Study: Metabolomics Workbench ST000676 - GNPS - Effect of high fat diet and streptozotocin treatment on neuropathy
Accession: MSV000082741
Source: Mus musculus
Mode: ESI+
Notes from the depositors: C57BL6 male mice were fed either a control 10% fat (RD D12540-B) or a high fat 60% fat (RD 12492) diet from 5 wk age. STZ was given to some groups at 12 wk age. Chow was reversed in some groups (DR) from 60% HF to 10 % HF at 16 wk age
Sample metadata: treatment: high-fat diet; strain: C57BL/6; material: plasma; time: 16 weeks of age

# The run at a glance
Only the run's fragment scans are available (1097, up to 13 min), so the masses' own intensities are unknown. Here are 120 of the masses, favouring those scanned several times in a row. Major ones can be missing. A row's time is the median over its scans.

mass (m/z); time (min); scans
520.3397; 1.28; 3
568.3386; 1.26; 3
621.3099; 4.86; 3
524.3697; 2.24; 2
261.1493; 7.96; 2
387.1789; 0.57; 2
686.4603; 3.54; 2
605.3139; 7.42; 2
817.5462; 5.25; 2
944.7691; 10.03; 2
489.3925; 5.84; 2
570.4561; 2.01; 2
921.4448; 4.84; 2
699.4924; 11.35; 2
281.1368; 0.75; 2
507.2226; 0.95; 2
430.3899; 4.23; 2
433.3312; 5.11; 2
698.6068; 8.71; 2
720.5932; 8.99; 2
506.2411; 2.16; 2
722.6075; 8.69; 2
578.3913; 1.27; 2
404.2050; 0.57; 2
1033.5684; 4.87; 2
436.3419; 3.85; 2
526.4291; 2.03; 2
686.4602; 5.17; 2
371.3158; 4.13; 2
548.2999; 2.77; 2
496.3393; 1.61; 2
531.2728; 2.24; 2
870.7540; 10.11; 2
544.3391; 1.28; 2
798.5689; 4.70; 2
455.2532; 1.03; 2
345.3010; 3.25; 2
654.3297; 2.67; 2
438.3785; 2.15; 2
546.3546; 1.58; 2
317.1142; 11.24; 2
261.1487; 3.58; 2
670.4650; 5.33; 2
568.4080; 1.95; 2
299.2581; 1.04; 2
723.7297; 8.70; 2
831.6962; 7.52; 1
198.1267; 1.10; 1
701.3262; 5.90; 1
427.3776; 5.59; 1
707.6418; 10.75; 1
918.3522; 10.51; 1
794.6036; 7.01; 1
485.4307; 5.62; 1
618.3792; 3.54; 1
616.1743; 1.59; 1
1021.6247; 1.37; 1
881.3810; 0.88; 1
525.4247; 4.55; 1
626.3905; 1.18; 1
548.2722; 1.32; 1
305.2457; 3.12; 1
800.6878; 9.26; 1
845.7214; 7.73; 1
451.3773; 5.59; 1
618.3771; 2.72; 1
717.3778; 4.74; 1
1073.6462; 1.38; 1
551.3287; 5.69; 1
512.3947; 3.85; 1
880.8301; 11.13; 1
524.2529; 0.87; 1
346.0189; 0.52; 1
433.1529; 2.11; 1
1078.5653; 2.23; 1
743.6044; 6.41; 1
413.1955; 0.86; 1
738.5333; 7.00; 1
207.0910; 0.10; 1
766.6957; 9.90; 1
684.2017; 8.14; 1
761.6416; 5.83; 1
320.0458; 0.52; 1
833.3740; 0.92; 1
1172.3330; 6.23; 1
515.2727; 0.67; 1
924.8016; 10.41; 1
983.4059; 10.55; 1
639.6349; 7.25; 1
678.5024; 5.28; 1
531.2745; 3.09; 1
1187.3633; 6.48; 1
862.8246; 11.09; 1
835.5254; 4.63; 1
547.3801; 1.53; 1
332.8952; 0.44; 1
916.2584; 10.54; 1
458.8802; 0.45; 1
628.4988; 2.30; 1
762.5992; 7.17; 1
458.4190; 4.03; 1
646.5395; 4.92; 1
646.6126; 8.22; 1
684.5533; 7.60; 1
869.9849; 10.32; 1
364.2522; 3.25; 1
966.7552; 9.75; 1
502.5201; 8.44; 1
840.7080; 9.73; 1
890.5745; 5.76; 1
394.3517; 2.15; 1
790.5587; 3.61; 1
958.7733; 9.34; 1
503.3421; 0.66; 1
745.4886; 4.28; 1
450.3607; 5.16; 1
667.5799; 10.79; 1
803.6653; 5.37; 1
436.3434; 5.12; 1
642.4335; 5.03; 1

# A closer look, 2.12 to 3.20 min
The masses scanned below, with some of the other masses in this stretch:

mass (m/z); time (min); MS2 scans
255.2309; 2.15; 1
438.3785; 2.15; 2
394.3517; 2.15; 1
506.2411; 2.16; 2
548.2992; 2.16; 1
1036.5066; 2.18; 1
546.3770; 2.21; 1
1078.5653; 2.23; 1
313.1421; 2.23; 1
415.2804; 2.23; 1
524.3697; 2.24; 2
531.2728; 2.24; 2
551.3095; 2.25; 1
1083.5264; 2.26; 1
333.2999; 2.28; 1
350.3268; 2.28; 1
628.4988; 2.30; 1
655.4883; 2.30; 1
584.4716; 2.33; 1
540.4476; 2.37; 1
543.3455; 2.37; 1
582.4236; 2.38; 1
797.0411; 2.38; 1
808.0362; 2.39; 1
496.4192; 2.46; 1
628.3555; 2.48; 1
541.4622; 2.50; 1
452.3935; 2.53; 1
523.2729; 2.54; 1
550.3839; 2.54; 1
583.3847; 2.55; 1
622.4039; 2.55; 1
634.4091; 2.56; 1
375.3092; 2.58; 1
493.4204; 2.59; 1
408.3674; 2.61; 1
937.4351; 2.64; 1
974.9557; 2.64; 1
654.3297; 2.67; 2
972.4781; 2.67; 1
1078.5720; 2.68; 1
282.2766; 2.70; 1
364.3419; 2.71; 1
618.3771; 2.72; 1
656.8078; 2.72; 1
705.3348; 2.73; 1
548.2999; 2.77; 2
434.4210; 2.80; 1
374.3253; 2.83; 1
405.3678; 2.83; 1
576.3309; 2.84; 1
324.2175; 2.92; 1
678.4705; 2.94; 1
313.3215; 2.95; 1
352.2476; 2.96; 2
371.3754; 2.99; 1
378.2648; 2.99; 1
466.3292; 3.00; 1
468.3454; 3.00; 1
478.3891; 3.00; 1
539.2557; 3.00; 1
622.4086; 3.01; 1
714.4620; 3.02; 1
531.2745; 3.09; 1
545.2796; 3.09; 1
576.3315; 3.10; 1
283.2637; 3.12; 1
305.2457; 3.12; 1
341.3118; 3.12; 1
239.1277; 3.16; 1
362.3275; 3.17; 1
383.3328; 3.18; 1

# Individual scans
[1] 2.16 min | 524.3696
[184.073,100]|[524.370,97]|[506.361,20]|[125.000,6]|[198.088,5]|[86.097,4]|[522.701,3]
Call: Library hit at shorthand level: LPC 18:0 | C26H54NO7P | [M+H]+. Branching and the place of the chain on the backbone are not determined.
Peaks:
- 524.370 C26H55NO7P+ (precursor)
- 506.361 C26H53NO6P+ (H2O lost)
- 184.073 C5H15NO4P+
- 86.097 C5H12N+

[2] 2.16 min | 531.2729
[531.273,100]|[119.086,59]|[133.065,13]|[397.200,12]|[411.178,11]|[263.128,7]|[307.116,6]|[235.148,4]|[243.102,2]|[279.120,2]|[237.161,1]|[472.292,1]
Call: Tentative composition C33H39O6+. This ion alone may not settle the call. Confidence 0.88.
Peaks:
- 531.273 C33H39O6+ (precursor)
- 411.178 C24H27O6+
- 397.200 C24H29O5+
- 307.116 C16H19O6+
- 263.128 C15H19O4+
- 243.102 C15H15O3+
- 235.148 C18H19+
- 133.065 C9H9O+
- 119.086 C9H11+

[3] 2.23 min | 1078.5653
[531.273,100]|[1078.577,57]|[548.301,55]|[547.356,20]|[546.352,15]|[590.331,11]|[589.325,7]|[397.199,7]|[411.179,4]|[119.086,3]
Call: Tentative composition C66H80NO12+. This ion alone may not settle the call. Some main peaks are unassigned, so the spectrum may be mixed.

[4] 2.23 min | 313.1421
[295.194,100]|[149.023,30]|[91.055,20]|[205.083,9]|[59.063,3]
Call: Tentative composition C19H21O4+. A better scan would help confirm this. Some main peaks are unassigned, so the spectrum may be mixed.

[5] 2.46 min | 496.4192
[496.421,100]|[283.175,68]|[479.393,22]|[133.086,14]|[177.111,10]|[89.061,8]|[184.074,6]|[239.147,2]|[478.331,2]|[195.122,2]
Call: Ion C26H58NO7+, likely [M+NH4]+ of C26H54O7; structure open. Confidence 0.99.
Peaks:
- 496.421 C26H58NO7+ (precursor)
- 479.393 C26H55O7+ (NH3 lost)
- 283.175 C12H27O7+

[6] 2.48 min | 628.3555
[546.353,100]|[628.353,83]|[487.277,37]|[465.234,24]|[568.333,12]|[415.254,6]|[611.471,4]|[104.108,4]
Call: Losses from the precursor: C2H4O2 to 568.333.

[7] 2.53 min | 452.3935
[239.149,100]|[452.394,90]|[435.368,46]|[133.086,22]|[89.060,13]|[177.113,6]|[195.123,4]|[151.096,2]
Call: Ion C24H54NO6+, likely [M+NH4]+ of C24H50O6; structure open. Confidence 0.98. Likely class: Organooxygen compounds.
Peaks:
- 452.394 C24H54NO6+ (precursor)
- 435.368 C24H51O6+ (NH3 lost)
- 239.149 C10H23O6+
Chance of each structure for C24H50O6 [M+NH4]+:
- CCCCCCCCCCCCCCOCCOCCOCCOCCOCCO (43%)
- CCCCCCCCCCCCC(C)OCCOCCOCCOCCOCCO (in silico) (5%)
- something else (52%)

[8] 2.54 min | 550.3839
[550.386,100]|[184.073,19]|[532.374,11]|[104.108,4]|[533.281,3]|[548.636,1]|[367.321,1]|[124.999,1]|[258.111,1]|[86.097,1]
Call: [M+H]+ of LPC 20:1, C28H56NO7P (rule-based lipid annotation). Double-bond position and branching are not determined.
Peaks:
- 550.386 C28H57NO7P+ (precursor)
- 532.374 C28H55NO6P+ (H2O lost)
- 367.321 C23H43O3+
- 184.073 C5H15NO4P+
- 104.108 C5H14NO+

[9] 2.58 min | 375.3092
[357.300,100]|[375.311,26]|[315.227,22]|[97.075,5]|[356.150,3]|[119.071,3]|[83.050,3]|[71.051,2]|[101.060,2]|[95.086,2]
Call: Ion C21H43O5+, likely [M+H]+ of C21H42O5; structure open. Confidence 0.99.
Peaks:
- 375.311 C21H43O5+ (precursor)
- 357.300 C21H41O4+ (H2O lost)
Chance of each structure for C21H42O5 [M+H]+:
- [3-hydroxy-2,2-bis(hydroxymethyl)propyl] hexadecanoate, CCCCCCCCCCCCCCCC(=O)OCC(CO)(CO)CO (20%)
- something else (80%)

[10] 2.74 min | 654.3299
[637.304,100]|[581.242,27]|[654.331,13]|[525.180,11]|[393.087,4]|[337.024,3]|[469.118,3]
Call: Tentatively CC(C)(C)c1ccc(OP2(=O)OCC3(CO2)COP(=O)(Oc2ccc(C(C)(C)C)cc2C(C)(C)C)OC3)c(C(C)(C)C)c1 (C33H50O8P2, [M+NH4]+). Confidence 0.63.
Peaks:
- 654.331 C33H54NO8P2+ (precursor)
- 637.304 C33H51O8P2+ (NH3 lost)
- 581.242 C29H43O8P2+ (C4H11N lost)
- 525.180 C25H35O8P2+
Chance of each structure for C33H50O8P2 [M+NH4]+:
- CC(C)(C)c1ccc(OP2(=O)OCC3(CO2)COP(=O)(Oc2ccc(C(C)(C)C)cc2C(C)(C)C)OC3)c(C(C)(C)C)c1 (63%)
- something else (37%)

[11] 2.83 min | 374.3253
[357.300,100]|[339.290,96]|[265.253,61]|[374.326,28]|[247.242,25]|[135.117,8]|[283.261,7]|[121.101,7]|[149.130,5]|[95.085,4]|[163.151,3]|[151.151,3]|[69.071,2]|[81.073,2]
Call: Lipid MG 18:1 (C21H40O4, [M+NH4]+); chains and positions are not fixed. Confidence 0.91.
Peaks:
- 374.326 C21H44NO4+ (precursor)
- 357.300 C21H41O4+ (NH3 lost)
- 339.290 C21H39O3+ (H2O + NH3 lost)
- 265.253 C18H33O+
- 247.242 C18H31+
- 135.117 C10H15+
- 121.101 C9H13+
- 95.085 C7H11+

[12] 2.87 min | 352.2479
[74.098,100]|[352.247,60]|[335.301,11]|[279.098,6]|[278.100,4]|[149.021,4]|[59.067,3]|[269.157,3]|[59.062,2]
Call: Ion formula C20H34NO4+; adduct and structure open. A better scan would help confirm this.

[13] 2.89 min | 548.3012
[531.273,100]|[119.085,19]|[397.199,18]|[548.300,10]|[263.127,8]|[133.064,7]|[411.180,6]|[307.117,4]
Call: Ion C33H42NO6+, likely [M+NH4]+ of C33H38O6; structure open. Confidence 0.90.
Peaks:
- 548.300 C33H42NO6+ (precursor)
- 531.273 C33H39O6+ (NH3 lost)
- 411.180 C24H27O6+
- 397.199 C24H29O5+
- 263.127 C15H19O4+
- 133.064 C9H9O+
- 119.085 C9H11+

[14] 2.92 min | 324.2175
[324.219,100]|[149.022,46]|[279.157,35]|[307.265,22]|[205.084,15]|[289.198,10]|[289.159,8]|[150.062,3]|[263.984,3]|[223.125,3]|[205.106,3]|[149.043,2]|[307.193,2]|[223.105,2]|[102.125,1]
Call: Tentative composition C18H30NO4+. A better scan would help confirm this. Confidence 0.89.
Peaks:
- 324.219 C18H30NO4+ (precursor)
- 279.157 C16H23O4+ (C2H7N lost)
- 149.022 C8H5O3+

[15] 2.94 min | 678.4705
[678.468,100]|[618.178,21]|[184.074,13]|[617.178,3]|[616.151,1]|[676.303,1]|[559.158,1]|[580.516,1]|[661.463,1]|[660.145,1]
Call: Tentative composition C35H69NO9P+.

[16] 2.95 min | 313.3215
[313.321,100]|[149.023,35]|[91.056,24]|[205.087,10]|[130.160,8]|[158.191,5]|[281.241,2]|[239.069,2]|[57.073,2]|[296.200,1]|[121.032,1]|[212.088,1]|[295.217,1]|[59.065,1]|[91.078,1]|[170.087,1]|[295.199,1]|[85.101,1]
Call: Small ions: 158.191 C10H24N+, 130.160 C8H20N+.

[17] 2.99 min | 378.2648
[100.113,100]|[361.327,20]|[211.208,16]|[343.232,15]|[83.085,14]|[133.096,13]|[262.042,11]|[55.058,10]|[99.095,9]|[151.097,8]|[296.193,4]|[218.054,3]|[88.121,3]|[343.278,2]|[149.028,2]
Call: Ion C22H36NO4+, likely [M+H]+ of C22H35NO4; structure open. Confidence 0.81. Likely class: Benzene and substituted derivatives. A better scan would help confirm this.
Peaks:
- 151.097 C6H15O4+
- 100.113 C6H14N+
- 83.085 C6H11+
Chance of each structure for C22H35NO4 [M+H]+:
- CCCCCCCCOC(=O)c1ccccc1C(=O)OCCN(CC)CC (12%)
- something else (88%)

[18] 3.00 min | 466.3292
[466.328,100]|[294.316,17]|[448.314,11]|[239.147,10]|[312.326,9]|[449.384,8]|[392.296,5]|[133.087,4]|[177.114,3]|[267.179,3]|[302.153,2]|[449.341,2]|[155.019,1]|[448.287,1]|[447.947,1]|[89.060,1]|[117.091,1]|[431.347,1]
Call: Ion formula C23H49NO6P+; adduct and structure open. A better scan would help confirm this.

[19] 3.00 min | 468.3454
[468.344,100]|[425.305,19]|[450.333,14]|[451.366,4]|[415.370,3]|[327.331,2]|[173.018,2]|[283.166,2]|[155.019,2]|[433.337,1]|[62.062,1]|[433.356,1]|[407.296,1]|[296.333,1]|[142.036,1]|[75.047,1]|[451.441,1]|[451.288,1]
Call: Ranked ion formulas (unconfirmed): C23H51NO6P+ 0.83. If right, neutral C23H50NO6P, [M+H]+. Assuming C23H51NO6P+: peaks explained: 450.333 C23H49NO5P+, 425.305 C21H46O6P+, 296.333 C20H42N+, 283.166 C12H28O5P+.

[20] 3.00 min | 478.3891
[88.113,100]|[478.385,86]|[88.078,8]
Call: Tentative composition C29H52NO4+. Confidence 0.85.
Peaks:
- 478.385 C29H52NO4+ (precursor)
- 88.113 C5H14N+

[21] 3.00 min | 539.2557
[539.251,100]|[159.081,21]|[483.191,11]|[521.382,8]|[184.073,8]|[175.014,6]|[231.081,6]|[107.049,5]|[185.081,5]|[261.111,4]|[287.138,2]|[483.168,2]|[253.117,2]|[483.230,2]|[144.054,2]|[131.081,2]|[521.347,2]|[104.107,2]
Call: Losses from the precursor: C4H8 to 483.191. Small ions: 131.081 C5H11N2O2+, 104.107 C5H14NO+.

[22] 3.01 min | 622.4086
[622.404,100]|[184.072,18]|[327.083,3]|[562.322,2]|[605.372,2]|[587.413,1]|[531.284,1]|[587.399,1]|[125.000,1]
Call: Likely the lipid PC 23:1;O (C31H60NO9P, [M+H]+). Confidence 0.72.
Peaks:
- 622.404 C31H61NO9P+ (precursor)
- 327.083 C11H20O9P+
- 184.072 C5H15NO4P+

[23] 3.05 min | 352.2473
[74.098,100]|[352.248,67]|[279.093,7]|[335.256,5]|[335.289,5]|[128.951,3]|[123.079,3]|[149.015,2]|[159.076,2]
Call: Ion formula C20H34NO4+; adduct and structure open. A better scan would help confirm this.

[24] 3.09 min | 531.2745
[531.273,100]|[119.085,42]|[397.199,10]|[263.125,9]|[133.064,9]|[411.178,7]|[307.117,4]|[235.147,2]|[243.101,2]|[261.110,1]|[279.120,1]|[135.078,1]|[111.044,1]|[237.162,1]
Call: Tentative composition C33H39O6+. This ion alone may not settle the call. Confidence 0.75.
Peaks:
- 531.273 C33H39O6+ (precursor)
- 411.178 C24H27O6+
- 397.199 C24H29O5+
- 307.117 C16H19O6+
- 235.147 C18H19+
- 133.064 C9H9O+
- 119.085 C9H11+

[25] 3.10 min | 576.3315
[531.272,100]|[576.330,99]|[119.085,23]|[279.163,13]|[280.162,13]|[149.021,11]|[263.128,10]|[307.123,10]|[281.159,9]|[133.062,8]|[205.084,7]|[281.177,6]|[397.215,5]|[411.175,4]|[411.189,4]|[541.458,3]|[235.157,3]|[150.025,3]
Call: Losses from the precursor: C2H7N to 531.272. Small ions: 119.085 C9H11+.

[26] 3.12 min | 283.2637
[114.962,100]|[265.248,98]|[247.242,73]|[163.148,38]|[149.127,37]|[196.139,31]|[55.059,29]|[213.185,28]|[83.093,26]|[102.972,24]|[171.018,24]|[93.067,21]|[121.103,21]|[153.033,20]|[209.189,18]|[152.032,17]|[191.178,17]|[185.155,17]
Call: Losses from the precursor: 2 H2O to 247.242.

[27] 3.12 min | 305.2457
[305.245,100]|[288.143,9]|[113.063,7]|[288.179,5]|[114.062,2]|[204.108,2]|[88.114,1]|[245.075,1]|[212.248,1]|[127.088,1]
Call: Tentative composition C20H33O2+. A better scan would help confirm this.

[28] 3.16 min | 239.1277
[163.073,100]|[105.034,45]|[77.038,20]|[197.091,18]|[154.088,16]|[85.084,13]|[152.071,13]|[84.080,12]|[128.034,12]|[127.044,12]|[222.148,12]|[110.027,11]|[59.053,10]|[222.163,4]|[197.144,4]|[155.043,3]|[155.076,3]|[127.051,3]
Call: Small ions: 84.080 C5H10N+, 77.038 C6H5+.

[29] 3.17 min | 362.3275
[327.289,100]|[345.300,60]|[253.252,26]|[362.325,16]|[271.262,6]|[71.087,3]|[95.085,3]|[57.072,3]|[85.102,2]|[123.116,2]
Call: Likely the lipid MG 17:0 (C20H40O4, [M+NH4]+). Confidence 0.83.
Peaks:
- 362.325 C20H44NO4+ (precursor)
- 345.300 C20H41O4+ (NH3 lost)
- 327.289 C20H39O3+ (H2O + NH3 lost)
- 271.262 C17H35O2+ (C3H9NO2 lost)
- 253.252 C17H33O+

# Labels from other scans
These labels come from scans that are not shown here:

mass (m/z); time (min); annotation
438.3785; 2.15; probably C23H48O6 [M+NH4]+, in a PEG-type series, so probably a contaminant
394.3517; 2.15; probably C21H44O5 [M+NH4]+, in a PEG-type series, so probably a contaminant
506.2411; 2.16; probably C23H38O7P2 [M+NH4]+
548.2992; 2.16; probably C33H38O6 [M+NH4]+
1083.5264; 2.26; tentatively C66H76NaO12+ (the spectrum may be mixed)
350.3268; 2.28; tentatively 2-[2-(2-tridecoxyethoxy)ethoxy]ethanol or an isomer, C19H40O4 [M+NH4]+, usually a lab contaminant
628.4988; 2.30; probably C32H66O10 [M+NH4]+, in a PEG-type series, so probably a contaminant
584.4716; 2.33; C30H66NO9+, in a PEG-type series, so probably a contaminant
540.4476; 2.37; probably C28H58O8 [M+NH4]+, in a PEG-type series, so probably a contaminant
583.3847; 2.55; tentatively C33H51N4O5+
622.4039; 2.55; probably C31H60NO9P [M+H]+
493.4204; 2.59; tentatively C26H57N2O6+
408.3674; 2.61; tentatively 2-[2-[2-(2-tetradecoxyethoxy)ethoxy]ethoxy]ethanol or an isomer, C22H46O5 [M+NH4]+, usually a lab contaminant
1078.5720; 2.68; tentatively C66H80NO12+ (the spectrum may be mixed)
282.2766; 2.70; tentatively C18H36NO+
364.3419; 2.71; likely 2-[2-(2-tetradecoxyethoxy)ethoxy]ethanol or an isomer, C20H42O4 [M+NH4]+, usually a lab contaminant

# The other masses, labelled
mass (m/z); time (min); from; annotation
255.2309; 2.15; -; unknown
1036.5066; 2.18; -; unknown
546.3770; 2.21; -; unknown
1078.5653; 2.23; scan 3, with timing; probably [2M+NH4]+ of the molecule that gives 548.2992 (C33H38O6)
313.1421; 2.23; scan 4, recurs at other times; tentatively C19H21O4+ (the spectrum may be mixed) (perhaps background, or a peak's tail)
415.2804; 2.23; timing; probably [M+K]+ of the molecule that gives 394.3517 (C21H44O5), in a PEG-type series, so probably a contaminant
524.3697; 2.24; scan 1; putatively LPC 18:0, C26H54NO7P [M+H]+
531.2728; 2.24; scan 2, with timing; probably [M+H]+ of the molecule that gives 548.2992 (C33H38O6)
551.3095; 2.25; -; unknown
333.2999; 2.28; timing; probably [M+H]+ of the molecule that gives 350.3268 (tentatively 2-[2-(2-tridecoxyethoxy)ethoxy]ethanol or an isomer), usually a lab contaminant
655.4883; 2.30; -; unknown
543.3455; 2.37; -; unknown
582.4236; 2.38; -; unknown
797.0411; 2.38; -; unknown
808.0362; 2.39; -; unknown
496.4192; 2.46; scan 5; probably C26H54O7 [M+NH4]+, in a PEG-type series, so probably a contaminant
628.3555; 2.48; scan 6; unknown
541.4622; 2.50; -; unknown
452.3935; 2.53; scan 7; probably C24H50O6 [M+NH4]+, in a PEG-type series, so probably a contaminant
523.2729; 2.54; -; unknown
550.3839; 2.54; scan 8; LPC 20:1, C28H56NO7P [M+H]+
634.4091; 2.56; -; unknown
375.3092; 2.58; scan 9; probably C21H42O5 [M+H]+
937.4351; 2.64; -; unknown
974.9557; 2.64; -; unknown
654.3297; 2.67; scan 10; tentatively CC(C)(C)c1ccc(OP2(=O)OCC3(CO2)COP(=O)(Oc2ccc(C(C)(C)C)cc2C(C)(C)C)OC3)c(C(C)(C)C)c1, C33H50O8P2 [M+NH4]+, usually a lab contaminant
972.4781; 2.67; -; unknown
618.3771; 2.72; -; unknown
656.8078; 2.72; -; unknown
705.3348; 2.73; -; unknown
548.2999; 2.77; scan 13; probably C33H38O6 [M+NH4]+
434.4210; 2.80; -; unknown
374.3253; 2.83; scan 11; MG 18:1, C21H40O4 [M+NH4]+
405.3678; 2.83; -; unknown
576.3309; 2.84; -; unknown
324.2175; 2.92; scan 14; tentatively C18H30NO4+
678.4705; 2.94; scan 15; tentatively C35H69NO9P+
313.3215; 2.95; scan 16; unknown
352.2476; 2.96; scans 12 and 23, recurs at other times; probably C20H34NO4+ (perhaps background, or a peak's tail)
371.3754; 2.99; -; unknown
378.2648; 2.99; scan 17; probably C22H35NO4 [M+H]+
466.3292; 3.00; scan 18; probably C23H49NO6P+
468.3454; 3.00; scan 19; unknown
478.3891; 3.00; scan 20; tentatively C29H52NO4+
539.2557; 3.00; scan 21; unknown
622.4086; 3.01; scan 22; likely PC 23:1;O, C31H60NO9P [M+H]+
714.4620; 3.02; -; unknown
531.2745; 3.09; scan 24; tentatively C33H39O6+
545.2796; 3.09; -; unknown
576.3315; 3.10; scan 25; unknown
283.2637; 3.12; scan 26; unknown
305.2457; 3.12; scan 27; tentatively C20H33O2+
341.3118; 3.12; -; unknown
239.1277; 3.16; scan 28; unknown
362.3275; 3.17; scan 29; likely MG 17:0, C20H40O4 [M+NH4]+
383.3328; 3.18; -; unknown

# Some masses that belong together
- At 2.15 min, 2 masses probably come from one molecule, C21H44O5, in a PEG-type series, so probably a contaminant: 394.3517 [M+NH4]+ and 415.2804 [M+K]+.
- At 2.16 min, 3 masses probably come from one molecule, C33H38O6: 548.2992 [M+NH4]+, 531.2728 [M+H]+ and 1078.5653 [2M+NH4]+.
- At 2.28 min, 2 masses probably come from one molecule, tentatively 2-[2-(2-tridecoxyethoxy)ethoxy]ethanol or an isomer (C19H40O4), usually a lab contaminant: 350.3268 [M+NH4]+ and 333.2999 [M+H]+.